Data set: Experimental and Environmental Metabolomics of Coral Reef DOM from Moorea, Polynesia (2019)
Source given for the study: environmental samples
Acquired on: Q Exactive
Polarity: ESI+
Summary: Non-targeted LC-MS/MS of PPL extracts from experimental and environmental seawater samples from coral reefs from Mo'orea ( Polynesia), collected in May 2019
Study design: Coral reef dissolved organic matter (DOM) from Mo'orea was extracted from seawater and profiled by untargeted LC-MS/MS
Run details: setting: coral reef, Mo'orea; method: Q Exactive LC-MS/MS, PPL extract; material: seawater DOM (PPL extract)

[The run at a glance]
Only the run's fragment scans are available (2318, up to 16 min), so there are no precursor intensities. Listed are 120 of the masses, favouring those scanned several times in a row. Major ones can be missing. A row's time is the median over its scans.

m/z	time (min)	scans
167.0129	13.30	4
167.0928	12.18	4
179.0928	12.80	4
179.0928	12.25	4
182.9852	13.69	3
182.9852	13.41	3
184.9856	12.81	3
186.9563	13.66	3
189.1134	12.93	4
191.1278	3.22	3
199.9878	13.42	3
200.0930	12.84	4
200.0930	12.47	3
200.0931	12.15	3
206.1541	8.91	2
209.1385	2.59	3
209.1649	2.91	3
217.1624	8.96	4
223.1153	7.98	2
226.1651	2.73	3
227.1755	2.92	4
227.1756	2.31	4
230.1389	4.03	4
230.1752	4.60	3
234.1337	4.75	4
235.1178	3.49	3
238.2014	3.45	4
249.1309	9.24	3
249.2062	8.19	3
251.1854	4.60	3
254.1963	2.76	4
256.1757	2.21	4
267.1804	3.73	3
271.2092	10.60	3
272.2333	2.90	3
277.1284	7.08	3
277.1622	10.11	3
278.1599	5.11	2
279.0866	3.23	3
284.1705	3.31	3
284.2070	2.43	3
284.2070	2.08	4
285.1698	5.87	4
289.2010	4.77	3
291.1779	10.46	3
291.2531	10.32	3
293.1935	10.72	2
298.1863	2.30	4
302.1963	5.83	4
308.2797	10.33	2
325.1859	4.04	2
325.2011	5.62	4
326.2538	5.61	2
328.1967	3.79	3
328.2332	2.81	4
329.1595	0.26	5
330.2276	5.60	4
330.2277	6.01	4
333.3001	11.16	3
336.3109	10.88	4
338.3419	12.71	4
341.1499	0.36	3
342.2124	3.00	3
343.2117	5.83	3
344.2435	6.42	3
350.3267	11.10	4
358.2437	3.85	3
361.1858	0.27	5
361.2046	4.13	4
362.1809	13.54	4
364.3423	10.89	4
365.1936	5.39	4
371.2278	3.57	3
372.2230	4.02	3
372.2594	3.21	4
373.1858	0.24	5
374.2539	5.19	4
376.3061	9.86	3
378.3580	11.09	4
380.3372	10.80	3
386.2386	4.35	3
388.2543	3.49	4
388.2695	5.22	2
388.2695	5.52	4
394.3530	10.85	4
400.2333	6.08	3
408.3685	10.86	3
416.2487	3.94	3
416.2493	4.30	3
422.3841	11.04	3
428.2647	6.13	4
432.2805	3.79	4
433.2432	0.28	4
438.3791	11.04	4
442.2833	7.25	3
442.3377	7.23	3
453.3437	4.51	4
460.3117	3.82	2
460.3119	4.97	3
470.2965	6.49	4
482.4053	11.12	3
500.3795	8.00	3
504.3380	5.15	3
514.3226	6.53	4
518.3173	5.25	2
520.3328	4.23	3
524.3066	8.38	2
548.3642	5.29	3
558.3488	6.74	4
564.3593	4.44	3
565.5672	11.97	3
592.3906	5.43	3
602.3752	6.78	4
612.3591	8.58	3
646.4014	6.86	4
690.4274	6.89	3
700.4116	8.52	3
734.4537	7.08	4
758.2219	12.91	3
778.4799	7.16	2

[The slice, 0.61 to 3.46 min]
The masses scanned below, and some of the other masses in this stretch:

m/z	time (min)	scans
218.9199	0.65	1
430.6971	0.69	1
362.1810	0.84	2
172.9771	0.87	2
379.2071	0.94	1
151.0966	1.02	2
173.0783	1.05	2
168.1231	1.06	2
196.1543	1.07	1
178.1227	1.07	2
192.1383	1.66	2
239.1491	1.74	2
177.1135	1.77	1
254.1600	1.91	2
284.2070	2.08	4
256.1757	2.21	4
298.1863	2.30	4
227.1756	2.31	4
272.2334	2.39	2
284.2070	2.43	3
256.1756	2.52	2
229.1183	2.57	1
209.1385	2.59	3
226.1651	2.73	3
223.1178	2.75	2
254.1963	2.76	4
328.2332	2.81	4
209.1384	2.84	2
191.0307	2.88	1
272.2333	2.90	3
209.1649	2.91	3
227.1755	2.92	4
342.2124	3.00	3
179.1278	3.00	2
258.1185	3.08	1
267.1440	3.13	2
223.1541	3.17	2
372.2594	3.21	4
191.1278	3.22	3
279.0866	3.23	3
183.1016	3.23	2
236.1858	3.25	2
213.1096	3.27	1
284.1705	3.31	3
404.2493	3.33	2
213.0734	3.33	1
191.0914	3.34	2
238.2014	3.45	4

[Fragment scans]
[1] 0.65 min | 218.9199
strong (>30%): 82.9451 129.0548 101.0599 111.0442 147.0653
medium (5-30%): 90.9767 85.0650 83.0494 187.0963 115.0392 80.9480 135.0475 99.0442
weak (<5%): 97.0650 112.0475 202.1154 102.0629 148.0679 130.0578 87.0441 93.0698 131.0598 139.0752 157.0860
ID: No annotation.

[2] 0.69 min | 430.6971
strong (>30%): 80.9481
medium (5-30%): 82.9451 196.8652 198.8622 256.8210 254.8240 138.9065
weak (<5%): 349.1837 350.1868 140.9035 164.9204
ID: Reads as inorganic or metal-containing ion.

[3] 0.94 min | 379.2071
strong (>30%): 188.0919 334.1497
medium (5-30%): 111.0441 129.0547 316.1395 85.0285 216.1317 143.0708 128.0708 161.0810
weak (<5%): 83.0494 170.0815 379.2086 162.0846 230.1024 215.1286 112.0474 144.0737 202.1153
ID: Precursor loses C2H7N to 334.1497. Fragments with one fitting formula: 161.0810 C7H13O4+, 143.0708 C7H11O3+, 129.0547 C6H9O3+, 128.0708 C6H10NO2+, 111.0441 C6H7O2+, 85.0285 C4H5O2+. Candidate ion formulas, none certain: C16H31N2O8+, score 0.12.

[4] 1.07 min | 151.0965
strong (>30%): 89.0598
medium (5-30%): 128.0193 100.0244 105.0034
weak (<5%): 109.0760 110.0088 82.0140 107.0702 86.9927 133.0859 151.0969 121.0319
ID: Ion formula C6H15O4+; adduct and structure open. Likely class: Organooxygen compounds. Possibly formed in the source.
Annotated peaks: m/z 89.0598 C4H9O2+ (loss of C2H6O2) | m/z 151.0969 C6H15O4+ precursor

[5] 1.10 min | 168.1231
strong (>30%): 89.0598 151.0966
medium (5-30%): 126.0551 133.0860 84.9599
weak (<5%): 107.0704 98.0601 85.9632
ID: Likely Triethylene glycol, OCCOCCOCCO (C6H14O4, [M+NH4]+). Likely class: Organooxygen compounds.
Structure candidates for C6H14O4 [M+NH4]+, most likely first: Triethylene glycol, OCCOCCOCCO 0.80 | none of these 0.20
Annotated peaks: m/z 89.0598 C4H9O2+ from *CCOCCO | m/z 107.0704 C4H11O3+ from *OCCOCCO | m/z 133.0860 C6H13O3+ (loss of H2O + NH3) | m/z 151.0966 C6H15O4+ (loss of NH3)

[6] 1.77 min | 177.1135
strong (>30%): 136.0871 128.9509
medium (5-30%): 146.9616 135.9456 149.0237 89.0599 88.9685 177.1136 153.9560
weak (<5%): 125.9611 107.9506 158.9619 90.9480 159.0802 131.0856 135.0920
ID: Fragments with one fitting formula: 136.0871 C7H10N3+, 89.0599 C4H9O2+.

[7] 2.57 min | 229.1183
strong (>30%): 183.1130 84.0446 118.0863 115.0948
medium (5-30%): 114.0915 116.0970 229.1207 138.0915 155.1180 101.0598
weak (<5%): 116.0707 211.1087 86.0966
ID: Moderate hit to Pyroglutamylvaline, CC(C)C(NC(=O)C1CCC(=O)N1)C(=O)O; C10H16N2O4 as [M+H]+. The formula is firmer than the structure. Compound class: Carboxylic acids and derivatives.
Annotated peaks: m/z 84.0446 C4H6NO+ | m/z 86.0966 C5H12N+ | m/z 116.0707 C5H10NO2+ | m/z 118.0863 C5H12NO2+ | m/z 138.0915 C8H12NO+ (loss of C2H5NO3) | m/z 155.1180 C8H15N2O+ (loss of C2H2O3) | m/z 183.1130 C9H15N2O2+ (loss of CH2O2) | m/z 211.1087 C10H15N2O3+ (loss of H2O) | m/z 229.1207 C10H17N2O4+ precursor

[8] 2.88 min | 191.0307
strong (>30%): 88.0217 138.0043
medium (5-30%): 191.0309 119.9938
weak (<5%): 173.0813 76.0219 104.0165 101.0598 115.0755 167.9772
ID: C6H11N2OS2+; most likely C6H10N2OS2 as [M+H]+. No structure assigned.
Structure candidates for C6H10N2OS2 [M+H]+, most likely first: N#CCCSC(=S)NCCO (in silico) 0.05 | CN(C)C(=S)S(=O)CCC#N (in silico) 0.05 | none of these 0.90
Annotated peaks: m/z 88.0217 C3H6NS+ | m/z 119.9938 C3H6NS2+ (loss of C3H5NO) | m/z 138.0043 C3H8NOS2+ (loss of C3H3N) | m/z 191.0309 C6H11N2OS2+ precursor

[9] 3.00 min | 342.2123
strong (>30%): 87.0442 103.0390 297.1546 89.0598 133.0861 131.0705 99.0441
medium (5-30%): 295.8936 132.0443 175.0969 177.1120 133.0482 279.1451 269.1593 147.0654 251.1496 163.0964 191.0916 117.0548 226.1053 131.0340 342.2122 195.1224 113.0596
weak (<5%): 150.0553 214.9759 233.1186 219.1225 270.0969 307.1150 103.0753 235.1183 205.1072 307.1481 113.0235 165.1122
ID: [M+NH4]+ of C14H28O8; a weak lead is CCOC(=O)COCCOCCOCCOCCOCCO or something close to it.
Structure candidates for C14H28O8 [M+NH4]+, most likely first: CCOC(=O)COCCOCCOCCOCCOCCO 0.42 | none of these 0.58
Annotated peaks: m/z 87.0442 C4H7O2+ | m/z 89.0598 C4H9O2+ | m/z 99.0441 C5H7O2+ | m/z 103.0390 C4H7O3+ | m/z 113.0596 C6H9O2+ | m/z 117.0548 C5H9O3+ | m/z 131.0340 C5H7O4+ | m/z 131.0705 C6H11O3+ | m/z 133.0861 C6H13O3+ | m/z 147.0654 C6H11O4+ | m/z 150.0553 C8H8NO2+ | m/z 163.0964 C7H15O4+ | m/z 175.0969 C8H15O4+ | m/z 177.1120 C8H17O4+ | m/z 195.1224 C8H19O5+ | m/z 251.1496 C11H23O6+ (loss of C3H9NO2) | m/z 269.1593 C11H25O7+ (loss of C3H7NO) | m/z 297.1546 C12H25O8+ (loss of C2H7N) | m/z 342.2122 C14H32NO8+ precursor

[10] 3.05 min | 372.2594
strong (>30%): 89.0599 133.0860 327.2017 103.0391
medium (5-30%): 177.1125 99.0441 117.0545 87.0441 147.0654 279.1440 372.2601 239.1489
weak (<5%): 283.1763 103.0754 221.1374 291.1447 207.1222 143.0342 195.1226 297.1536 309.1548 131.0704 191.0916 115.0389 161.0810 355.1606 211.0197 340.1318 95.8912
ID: C16H38NO8+; most likely C16H34O8 as [M+NH4]+. No structure assigned.
Structure candidates for C16H34O8 [M+NH4]+, most likely first: CCOCCOCCOCCOCCOCCOCCOCCO 0.13 | none of these 0.87
Annotated peaks: m/z 87.0441 C4H7O2+ | m/z 89.0599 C4H9O2+ | m/z 99.0441 C5H7O2+ | m/z 103.0391 C4H7O3+ | m/z 117.0545 C5H9O3+ | m/z 133.0860 C6H13O3+ | m/z 147.0654 C6H11O4+ | m/z 177.1125 C8H17O4+ | m/z 239.1489 C10H23O6+ | m/z 283.1763 C12H27O7+ (loss of C4H11NO) | m/z 327.2017 C14H31O8+ (loss of C2H7N) | m/z 372.2601 C16H38NO8+ precursor

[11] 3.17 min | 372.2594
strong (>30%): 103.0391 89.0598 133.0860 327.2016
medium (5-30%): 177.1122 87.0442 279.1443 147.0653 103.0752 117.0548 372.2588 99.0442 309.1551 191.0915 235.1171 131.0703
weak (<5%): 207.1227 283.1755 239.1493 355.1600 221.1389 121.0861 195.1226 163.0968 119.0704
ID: C16H38NO8+; most likely C16H34O8 as [M+NH4]+. No structure assigned.
Structure candidates for C16H34O8 [M+NH4]+, most likely first: CCOCCOCCOCCOCCOCCOCCOCCO 0.13 | none of these 0.87
Annotated peaks: m/z 87.0442 C4H7O2+ | m/z 89.0598 C4H9O2+ | m/z 99.0442 C5H7O2+ | m/z 103.0391 C4H7O3+ | m/z 103.0752 C5H11O2+ | m/z 117.0548 C5H9O3+ | m/z 131.0703 C6H11O3+ | m/z 133.0860 C6H13O3+ | m/z 147.0653 C6H11O4+ | m/z 177.1122 C8H17O4+ | m/z 191.0915 C8H15O5+ | m/z 283.1755 C12H27O7+ (loss of C4H11NO) | m/z 327.2016 C14H31O8+ (loss of C2H7N) | m/z 372.2588 C16H38NO8+ precursor

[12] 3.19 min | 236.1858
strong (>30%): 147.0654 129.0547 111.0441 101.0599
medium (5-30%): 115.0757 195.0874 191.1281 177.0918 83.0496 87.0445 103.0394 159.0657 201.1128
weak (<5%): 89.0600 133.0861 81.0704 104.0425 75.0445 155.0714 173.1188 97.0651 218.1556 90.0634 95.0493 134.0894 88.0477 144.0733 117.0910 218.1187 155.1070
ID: Ion formula C11H26NO4+; adduct and structure open. This scan alone may not settle the call.
Annotated peaks: m/z 83.0496 C5H7O+ | m/z 87.0445 C4H7O2+ | m/z 89.0600 C4H9O2+ | m/z 101.0599 C5H9O2+ | m/z 103.0394 C4H7O3+ | m/z 111.0441 C6H7O2+ | m/z 115.0757 C6H11O2+ | m/z 129.0547 C6H9O3+ | m/z 191.1281 C9H19O4+ (loss of C2H7N)

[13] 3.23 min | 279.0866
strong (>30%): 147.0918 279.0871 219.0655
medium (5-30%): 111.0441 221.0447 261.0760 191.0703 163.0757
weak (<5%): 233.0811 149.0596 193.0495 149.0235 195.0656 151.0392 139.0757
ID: Ion formula probably C14H15O6+.
Annotated peaks: m/z 111.0441 C6H7O2+ | m/z 163.0757 C10H11O2+ | m/z 191.0703 C11H11O3+ (loss of C3H4O3) | m/z 219.0655 C12H11O4+ (loss of C2H4O2) | m/z 221.0447 C11H9O5+ (loss of C3H6O) | m/z 233.0811 C13H13O4+ (loss of CH2O2) | m/z 261.0760 C14H13O5+ (loss of H2O) | m/z 279.0871 C14H15O6+ precursor

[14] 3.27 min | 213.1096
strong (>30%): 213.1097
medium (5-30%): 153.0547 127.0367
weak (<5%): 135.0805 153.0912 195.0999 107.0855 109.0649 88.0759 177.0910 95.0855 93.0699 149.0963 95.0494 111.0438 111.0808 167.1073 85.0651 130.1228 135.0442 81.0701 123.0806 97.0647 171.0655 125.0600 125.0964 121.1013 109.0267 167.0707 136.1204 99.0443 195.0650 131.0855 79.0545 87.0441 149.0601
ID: Ion formula C9H18NaO4+; adduct and structure open. This ion alone may not settle the call.
Annotated peaks: m/z 79.0545 C6H7+ | m/z 81.0701 C6H9+ | m/z 85.0651 C5H9O+ | m/z 87.0441 C4H7O2+ | m/z 93.0699 C7H9+ | m/z 95.0494 C6H7O+ | m/z 95.0855 C7H11+ | m/z 97.0647 C6H9O+ | m/z 99.0443 C5H7O2+ | m/z 107.0855 C8H11+ | m/z 109.0267 C4H6NaO2+ | m/z 109.0649 C7H9O+ | m/z 111.0438 C6H7O2+ | m/z 111.0808 C7H11O+ | m/z 121.1013 C9H13+ | m/z 123.0806 C8H11O+ | m/z 125.0600 C7H9O2+ | m/z 125.0964 C8H13O+ | m/z 127.0367 C4H8NaO3+ (loss of C5H10O) | m/z 135.0805 C9H11O+ | m/z 153.0912 C9H13O2+ | m/z 195.0999 C9H16NaO3+ (loss of H2O) | m/z 213.1097 C9H18NaO4+ precursor

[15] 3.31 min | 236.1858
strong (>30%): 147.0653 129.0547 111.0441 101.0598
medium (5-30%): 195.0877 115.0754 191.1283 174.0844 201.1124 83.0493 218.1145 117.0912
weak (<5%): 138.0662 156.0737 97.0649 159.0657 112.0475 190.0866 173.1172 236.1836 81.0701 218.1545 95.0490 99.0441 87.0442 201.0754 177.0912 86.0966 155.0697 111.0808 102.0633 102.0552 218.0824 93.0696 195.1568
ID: Ion formula C11H26NO4+; adduct and structure open. This scan alone may not settle the call.
Annotated peaks: m/z 83.0493 C5H7O+ | m/z 97.0649 C6H9O+ | m/z 101.0598 C5H9O2+ | m/z 111.0441 C6H7O2+ | m/z 115.0754 C6H11O2+ | m/z 117.0912 C6H13O2+ | m/z 129.0547 C6H9O3+ | m/z 191.1283 C9H19O4+ (loss of C2H7N) | m/z 236.1836 C11H26NO4+ precursor

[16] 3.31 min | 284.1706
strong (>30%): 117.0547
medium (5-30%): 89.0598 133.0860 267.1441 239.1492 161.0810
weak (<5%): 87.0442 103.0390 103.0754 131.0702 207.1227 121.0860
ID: Tentatively COC(=O)COCCOCCOCCOCCO (C11H22O7, [M+NH4]+). Likely class: Carboxylic acids and derivatives.
Structure candidates for C11H22O7 [M+NH4]+, most likely first: COC(=O)COCCOCCOCCOCCO 0.69 | none of these 0.31
Annotated peaks: m/z 87.0442 C4H7O2+ | m/z 89.0598 C4H9O2+ | m/z 117.0547 C5H9O3+ | m/z 133.0860 C6H13O3+ | m/z 239.1492 C10H23O6+ (loss of CH3NO) | m/z 267.1441 C11H23O7+ (loss of NH3)

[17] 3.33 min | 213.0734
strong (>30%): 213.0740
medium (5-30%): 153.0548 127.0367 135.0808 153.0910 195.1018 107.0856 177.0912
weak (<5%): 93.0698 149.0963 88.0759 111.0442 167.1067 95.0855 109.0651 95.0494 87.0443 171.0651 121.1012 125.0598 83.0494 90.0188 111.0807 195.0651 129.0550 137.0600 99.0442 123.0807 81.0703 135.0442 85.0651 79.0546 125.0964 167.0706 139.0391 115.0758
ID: C8H14NaO5+; most likely C8H14O5 as [M+Na]+. No structure assigned. This ion alone may not settle the call.
Annotated peaks: m/z 79.0546 C6H7+ | m/z 81.0703 C6H9+ | m/z 83.0494 C5H7O+ | m/z 85.0651 C5H9O+ | m/z 87.0443 C4H7O2+ | m/z 93.0698 C7H9+ | m/z 95.0494 C6H7O+ | m/z 95.0855 C7H11+ | m/z 99.0442 C5H7O2+ | m/z 109.0651 C7H9O+ | m/z 111.0442 C6H7O2+ | m/z 111.0807 C7H11O+ | m/z 115.0758 C6H11O2+ (loss of C2H3NaO3) | m/z 125.0598 C7H9O2+ | m/z 127.0367 C4H8NaO3+ (loss of C4H6O2) | m/z 129.0550 C6H9O3+ (loss of C2H5NaO2) | m/z 135.0442 C8H7O2+ | m/z 137.0600 C8H9O2+ | m/z 139.0391 C7H7O3+ | m/z 153.0548 C8H9O3+ | m/z 171.0651 C8H11O4+ | m/z 213.0740 C8H14NaO5+ precursor

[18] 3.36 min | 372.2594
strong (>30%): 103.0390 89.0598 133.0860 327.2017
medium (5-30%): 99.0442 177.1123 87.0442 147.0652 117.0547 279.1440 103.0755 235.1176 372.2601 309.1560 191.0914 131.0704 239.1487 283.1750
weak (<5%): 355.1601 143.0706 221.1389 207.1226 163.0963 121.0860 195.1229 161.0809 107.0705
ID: C16H38NO8+; most likely C16H34O8 as [M+NH4]+. No structure assigned.
Structure candidates for C16H34O8 [M+NH4]+, most likely first: CCOCCOCCOCCOCCOCCOCCOCCO 0.13 | none of these 0.87
Annotated peaks: m/z 87.0442 C4H7O2+ | m/z 89.0598 C4H9O2+ | m/z 99.0442 C5H7O2+ | m/z 103.0390 C4H7O3+ | m/z 103.0755 C5H11O2+ | m/z 117.0547 C5H9O3+ | m/z 131.0704 C6H11O3+ | m/z 133.0860 C6H13O3+ | m/z 147.0652 C6H11O4+ | m/z 177.1123 C8H17O4+ | m/z 191.0914 C8H15O5+ | m/z 239.1487 C10H23O6+ | m/z 283.1750 C12H27O7+ (loss of C4H11NO) | m/z 327.2017 C14H31O8+ (loss of C2H7N) | m/z 372.2601 C16H38NO8+ precursor

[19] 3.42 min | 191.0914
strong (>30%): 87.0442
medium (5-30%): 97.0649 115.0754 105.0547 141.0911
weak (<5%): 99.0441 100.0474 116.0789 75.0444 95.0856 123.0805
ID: Comes out with scan 17, and together they fit one molecule, C8H14O5, as [M+Na]+ there and [M+H]+ here. The ion is then C8H15O5+.
Structure candidates for C8H14O5 [M+H]+, most likely first: CC(O)CC(=O)OC(C)CC(=O)O 0.14 | none of these 0.86
Annotated peaks: m/z 87.0442 C4H7O2+ | m/z 97.0649 C6H9O+ (loss of C2H6O4) | m/z 99.0441 C5H7O2+ (loss of C3H8O3) | m/z 105.0547 C4H9O3+ (loss of C4H6O2) | m/z 115.0754 C6H11O2+ (loss of C2H4O3)

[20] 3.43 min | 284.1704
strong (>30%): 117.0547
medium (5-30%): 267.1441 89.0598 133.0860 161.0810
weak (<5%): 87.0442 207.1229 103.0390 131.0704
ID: Tentatively COC(=O)COCCOCCOCCOCCO (C11H22O7, [M+NH4]+).
Structure candidates for C11H22O7 [M+NH4]+, most likely first: COC(=O)COCCOCCOCCOCCO 0.69 | none of these 0.31
Annotated peaks: m/z 89.0598 C4H9O2+ | m/z 117.0547 C5H9O3+ | m/z 133.0860 C6H13O3+ | m/z 267.1441 C11H23O7+ (loss of NH3)

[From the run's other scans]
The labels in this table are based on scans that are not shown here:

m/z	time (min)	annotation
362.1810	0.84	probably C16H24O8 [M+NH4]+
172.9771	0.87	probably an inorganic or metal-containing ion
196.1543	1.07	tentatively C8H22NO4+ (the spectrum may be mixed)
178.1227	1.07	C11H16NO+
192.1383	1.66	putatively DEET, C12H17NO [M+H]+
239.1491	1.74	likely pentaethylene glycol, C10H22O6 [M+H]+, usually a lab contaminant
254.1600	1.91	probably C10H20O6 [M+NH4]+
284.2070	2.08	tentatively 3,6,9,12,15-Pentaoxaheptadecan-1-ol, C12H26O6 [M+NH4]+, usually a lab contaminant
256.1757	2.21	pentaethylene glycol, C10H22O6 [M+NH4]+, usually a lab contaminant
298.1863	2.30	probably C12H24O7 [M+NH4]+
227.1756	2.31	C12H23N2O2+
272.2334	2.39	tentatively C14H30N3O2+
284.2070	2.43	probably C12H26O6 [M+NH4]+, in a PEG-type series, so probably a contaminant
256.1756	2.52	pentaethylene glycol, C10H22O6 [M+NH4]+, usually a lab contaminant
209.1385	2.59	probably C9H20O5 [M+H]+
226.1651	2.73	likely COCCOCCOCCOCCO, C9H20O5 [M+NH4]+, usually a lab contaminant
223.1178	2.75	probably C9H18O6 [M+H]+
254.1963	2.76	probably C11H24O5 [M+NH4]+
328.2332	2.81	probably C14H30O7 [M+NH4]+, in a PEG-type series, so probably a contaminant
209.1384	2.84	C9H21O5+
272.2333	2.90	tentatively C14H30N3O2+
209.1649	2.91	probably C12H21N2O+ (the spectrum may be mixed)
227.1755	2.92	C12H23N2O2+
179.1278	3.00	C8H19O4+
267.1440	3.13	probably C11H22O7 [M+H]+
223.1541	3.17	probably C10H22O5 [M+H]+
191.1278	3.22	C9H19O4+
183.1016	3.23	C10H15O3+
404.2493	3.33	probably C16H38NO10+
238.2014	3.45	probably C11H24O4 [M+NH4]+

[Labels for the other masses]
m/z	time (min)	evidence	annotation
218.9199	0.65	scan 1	unlabelled
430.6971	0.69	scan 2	probably an inorganic or metal-containing ion
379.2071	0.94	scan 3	unlabelled
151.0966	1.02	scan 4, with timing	probably [M+H]+ of the molecule that gives 168.1231 (likely Triethylene glycol), usually a lab contaminant
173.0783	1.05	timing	probably [M+Na]+ of the molecule that gives 168.1231 (likely Triethylene glycol), usually a lab contaminant
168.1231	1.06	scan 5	likely Triethylene glycol, C6H14O4 [M+NH4]+, usually a lab contaminant
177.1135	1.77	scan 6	unlabelled
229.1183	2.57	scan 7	tentatively Pyroglutamylvaline or an isomer, C10H16N2O4 [M+H]+
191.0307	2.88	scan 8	probably C6H10N2OS2 [M+H]+
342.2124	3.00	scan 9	tentatively CCOC(=O)COCCOCCOCCOCCOCCO or an isomer, C14H28O8 [M+NH4]+, usually a lab contaminant
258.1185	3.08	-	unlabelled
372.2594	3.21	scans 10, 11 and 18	probably C16H34O8 [M+NH4]+, in a PEG-type series, so probably a contaminant
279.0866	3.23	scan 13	tentatively C14H15O6+
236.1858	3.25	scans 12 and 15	probably C11H26NO4+
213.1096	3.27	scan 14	probably C9H18NaO4+
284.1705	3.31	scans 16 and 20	tentatively COC(=O)COCCOCCOCCOCCO, C11H22O7 [M+NH4]+, usually a lab contaminant
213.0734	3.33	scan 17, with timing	probably [M+Na]+ of the molecule that gives 191.0914 (C8H14O5)
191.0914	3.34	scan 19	probably C8H14O5 [M+H]+

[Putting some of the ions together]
- At 1.06 min, 3 masses probably come from one molecule, likely Triethylene glycol (C6H14O4), usually a lab contaminant: 168.1231 [M+NH4]+, 151.0966 [M+H]+ and 173.0783 [M+Na]+.
- At 3.34 min, 2 masses probably come from one molecule, C8H14O5: 191.0914 [M+H]+ and 213.0734 [M+Na]+.